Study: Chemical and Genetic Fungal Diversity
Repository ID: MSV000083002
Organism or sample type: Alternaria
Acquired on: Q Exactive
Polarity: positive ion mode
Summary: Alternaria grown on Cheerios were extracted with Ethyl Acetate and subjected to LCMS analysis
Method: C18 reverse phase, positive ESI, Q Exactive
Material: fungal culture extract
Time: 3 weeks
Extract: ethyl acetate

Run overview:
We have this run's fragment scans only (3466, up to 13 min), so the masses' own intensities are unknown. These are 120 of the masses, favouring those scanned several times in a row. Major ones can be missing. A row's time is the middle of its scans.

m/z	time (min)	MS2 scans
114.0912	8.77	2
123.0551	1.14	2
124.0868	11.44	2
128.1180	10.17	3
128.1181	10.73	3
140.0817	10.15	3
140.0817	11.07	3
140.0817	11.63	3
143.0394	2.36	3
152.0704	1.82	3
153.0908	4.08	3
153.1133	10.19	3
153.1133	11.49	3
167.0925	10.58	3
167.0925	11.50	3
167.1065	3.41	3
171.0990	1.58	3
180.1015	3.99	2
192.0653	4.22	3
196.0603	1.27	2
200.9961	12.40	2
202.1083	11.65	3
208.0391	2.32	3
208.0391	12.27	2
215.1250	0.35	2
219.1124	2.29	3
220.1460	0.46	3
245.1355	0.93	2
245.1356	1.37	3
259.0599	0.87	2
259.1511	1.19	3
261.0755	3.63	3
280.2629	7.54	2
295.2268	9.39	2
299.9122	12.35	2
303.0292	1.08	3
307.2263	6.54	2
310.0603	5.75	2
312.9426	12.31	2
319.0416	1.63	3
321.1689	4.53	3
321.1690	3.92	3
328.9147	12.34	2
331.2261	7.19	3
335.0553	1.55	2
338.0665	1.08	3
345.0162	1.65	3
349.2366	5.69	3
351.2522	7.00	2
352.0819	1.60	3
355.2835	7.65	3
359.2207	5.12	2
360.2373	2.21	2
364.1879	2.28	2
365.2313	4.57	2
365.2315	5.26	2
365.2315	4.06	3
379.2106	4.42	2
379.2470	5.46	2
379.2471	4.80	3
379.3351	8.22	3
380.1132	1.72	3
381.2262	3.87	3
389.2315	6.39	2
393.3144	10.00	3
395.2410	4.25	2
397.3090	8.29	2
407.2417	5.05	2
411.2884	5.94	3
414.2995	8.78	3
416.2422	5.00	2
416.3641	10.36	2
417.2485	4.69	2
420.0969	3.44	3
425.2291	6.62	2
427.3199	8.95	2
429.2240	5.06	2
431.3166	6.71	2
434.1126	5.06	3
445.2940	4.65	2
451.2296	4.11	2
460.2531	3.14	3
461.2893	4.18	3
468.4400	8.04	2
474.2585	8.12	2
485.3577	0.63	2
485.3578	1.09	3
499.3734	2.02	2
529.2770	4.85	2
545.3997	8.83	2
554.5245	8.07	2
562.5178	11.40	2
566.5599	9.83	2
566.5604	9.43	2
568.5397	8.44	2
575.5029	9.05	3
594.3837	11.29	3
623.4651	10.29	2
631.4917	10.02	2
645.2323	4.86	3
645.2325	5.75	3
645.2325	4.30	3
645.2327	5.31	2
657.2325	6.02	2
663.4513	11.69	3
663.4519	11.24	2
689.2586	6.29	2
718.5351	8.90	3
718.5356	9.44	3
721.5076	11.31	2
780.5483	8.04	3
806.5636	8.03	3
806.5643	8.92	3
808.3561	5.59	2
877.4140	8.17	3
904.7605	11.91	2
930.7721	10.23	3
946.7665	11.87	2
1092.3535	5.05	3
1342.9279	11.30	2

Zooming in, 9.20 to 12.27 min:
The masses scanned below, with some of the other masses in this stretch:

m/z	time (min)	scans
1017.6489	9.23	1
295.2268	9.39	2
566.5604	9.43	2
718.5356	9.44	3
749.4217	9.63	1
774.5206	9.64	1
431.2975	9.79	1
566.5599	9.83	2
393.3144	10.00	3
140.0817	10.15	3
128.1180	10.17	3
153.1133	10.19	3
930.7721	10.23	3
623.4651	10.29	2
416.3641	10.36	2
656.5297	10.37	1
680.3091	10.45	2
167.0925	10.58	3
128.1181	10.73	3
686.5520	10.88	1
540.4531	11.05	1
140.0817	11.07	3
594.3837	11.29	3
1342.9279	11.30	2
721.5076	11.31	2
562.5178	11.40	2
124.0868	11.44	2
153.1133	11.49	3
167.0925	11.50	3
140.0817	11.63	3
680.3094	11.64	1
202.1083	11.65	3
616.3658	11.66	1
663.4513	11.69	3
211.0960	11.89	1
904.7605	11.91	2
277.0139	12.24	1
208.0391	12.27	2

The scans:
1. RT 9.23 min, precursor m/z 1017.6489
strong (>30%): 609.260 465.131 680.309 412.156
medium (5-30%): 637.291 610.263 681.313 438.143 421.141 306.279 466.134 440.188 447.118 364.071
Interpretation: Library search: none. Formula: undetermined.

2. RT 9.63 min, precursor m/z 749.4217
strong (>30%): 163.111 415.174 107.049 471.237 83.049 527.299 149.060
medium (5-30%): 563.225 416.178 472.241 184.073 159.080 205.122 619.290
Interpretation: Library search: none. Tentative formulas, best first: C39H61N2O12+, score 0.39. Fragments with one fitting formula: 163.111 C11H15O+, 107.049 C7H7O+, 83.049 C5H7O+.

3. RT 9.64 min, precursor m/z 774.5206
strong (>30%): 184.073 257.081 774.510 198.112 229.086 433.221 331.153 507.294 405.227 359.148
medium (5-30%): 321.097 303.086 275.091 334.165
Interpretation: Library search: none. Formula: undetermined.

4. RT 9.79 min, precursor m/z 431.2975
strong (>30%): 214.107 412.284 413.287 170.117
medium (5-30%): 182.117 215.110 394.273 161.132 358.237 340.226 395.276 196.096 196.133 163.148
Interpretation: [M+H]+ of C26H39NO4; best candidate, uncertain: CCC(C)c1c(O)c(C(=O)C2C3C(C)CC(C)CC3C=CC2C2(C)OC2C)c(O)n1C. What was isolated is the M+1 isotope of that ion. (p = 0.64)

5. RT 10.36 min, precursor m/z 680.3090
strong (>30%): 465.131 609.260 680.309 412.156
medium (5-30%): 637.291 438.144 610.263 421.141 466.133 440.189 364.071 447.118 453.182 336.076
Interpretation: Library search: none. Formula: undetermined.

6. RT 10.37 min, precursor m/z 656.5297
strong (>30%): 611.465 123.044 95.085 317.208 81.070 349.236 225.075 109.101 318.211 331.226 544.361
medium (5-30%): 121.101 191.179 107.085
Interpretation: Best ion formula, uncertain: C34H74NO10+. The call may need more than this one scan. (p = 0.53).
Peak assignments: 81.070 = C6H9+; 95.085 = C7H11+; 107.085 = C8H11+; 109.101 = C8H13+; 121.101 = C9H13+; 123.044 = C7H7O2+; 191.179 = C14H23+; 225.075 = C11H13O5+; 331.226 = C21H31O3+; 349.236 = C21H33O4+
Candidates for C34H70O10 [M+NH4]+, with the chance of each: CCCCCCCCCCCCOCCOCCOCCOCCOCCOCCOCCOCCOCCOCCCC: 0.17; something else: 0.83

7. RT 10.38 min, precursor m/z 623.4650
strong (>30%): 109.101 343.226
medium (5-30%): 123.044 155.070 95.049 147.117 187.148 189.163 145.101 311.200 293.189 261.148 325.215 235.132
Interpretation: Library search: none. Tentative formulas, best first: C40H63O5+, score 0.67. Top candidate: [M+H]+ of C40H62O5. If C40H63O5+: fragment formulas: 343.226 C22H31O3+, 325.215 C22H29O2+, 311.200 C21H27O2+, 293.189 C21H25O+, 261.148 C16H21O3+, 235.132 C14H19O3+, 189.163 C14H21+, 187.148 C14H19+, 155.070 C8H11O3+, 147.117 C11H15+, 145.101 C11H13+, 123.044 C7H7O2+, 109.101 C8H13+, 95.049 C6H7O+.

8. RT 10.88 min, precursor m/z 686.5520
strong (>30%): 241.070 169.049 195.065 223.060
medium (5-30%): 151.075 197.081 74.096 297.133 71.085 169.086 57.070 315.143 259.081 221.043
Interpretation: Best ion formula, uncertain: C39H76NO8+. (p = 0.51).
Peak assignments: 57.070 = C4H9+; 71.085 = C5H11+; 151.075 = C9H11O2+; 169.049 = C8H9O4+; 169.086 = C9H13O3+; 195.065 = C10H11O4+; 197.081 = C10H13O4+; 221.043 = C11H9O5+; 223.060 = C11H11O5+; 241.070 = C11H13O6+; 259.081 = C11H15O7+; 297.133 = C15H21O6+; 315.143 = C15H23O7+

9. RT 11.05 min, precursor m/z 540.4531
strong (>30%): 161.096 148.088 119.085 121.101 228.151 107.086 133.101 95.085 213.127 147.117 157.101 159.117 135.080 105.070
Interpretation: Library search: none. Tentative formulas, best first: C32H63NO3P+, score 0.17. Fragments with one fitting formula: 159.117 C12H15+, 157.101 C12H13+, 147.117 C11H15+, 135.080 C9H11O+, 133.101 C10H13+, 121.101 C9H13+, 119.085 C9H11+, 107.086 C8H11+, 105.070 C8H9+, 95.085 C7H11+.

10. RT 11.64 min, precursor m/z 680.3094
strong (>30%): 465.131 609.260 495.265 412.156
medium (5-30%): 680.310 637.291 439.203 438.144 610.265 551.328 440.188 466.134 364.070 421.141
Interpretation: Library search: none. Formula: undetermined.

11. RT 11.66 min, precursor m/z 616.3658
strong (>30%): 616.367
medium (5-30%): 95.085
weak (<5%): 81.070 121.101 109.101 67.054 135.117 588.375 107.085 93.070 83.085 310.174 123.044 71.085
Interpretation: Ion C30H51N5NaO7+, likely [M+Na]+ of C30H51N5O7; structure open. (p = 0.85). Class: Peptidomimetics. This ion alone may not settle the call.
Peak assignments: 67.054 = C5H7+; 71.085 = C5H11+; 81.070 = C6H9+; 83.085 = C6H11+; 93.070 = C7H9+; 95.085 = C7H11+; 107.085 = C8H11+; 109.101 = C8H13+; 121.101 = C9H13+; 123.044 = C7H7O2+; 135.117 = C10H15+; 310.174 = C13H25N3NaO4+; 616.367 = C30H51N5NaO7+ (precursor)

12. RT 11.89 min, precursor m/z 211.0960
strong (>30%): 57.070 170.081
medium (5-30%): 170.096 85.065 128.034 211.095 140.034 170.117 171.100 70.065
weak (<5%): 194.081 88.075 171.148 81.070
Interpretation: Best ion formula, uncertain: C11H15O4+. (p = 0.59).
Peak assignments: 57.070 = C4H9+; 85.065 = C5H9O+; 211.095 = C11H15O4+ (precursor)

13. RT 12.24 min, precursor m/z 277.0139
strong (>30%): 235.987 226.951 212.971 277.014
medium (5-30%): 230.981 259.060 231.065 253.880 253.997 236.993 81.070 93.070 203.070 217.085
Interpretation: Reads as inorganic or metal-containing ion. (p = 0.80)

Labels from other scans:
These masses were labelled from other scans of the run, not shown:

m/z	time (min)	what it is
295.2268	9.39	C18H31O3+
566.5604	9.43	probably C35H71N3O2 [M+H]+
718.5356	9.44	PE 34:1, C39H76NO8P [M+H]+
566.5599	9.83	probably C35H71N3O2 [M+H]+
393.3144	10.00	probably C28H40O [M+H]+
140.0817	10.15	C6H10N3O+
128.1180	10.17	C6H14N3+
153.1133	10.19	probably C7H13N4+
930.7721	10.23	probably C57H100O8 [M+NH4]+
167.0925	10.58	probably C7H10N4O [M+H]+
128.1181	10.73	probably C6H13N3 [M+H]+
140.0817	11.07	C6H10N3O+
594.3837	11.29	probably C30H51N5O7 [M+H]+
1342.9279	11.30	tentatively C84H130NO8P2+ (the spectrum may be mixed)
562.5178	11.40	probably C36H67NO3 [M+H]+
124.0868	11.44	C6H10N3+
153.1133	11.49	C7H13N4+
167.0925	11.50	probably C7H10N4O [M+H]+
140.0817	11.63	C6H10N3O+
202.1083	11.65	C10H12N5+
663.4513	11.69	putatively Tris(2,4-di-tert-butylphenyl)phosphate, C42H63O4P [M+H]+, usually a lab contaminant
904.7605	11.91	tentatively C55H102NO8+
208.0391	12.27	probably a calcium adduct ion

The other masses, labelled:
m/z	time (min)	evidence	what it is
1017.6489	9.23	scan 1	unassigned
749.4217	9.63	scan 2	unassigned
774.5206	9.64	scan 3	unassigned
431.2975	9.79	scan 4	perhaps an isotope peak of C26H40NO4+
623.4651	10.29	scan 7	unassigned
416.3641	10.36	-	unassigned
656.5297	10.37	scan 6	tentatively C34H74NO10+
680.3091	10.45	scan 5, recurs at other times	unassigned (perhaps background, or a peak's tail)
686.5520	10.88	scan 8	tentatively C39H76NO8+
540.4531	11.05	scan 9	unassigned
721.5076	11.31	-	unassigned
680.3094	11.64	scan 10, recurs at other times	unassigned (perhaps background, or a peak's tail)
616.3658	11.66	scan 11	probably C30H51N5O7 [M+Na]+
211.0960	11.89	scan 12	tentatively C11H15O4+
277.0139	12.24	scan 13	probably an inorganic or metal-containing ion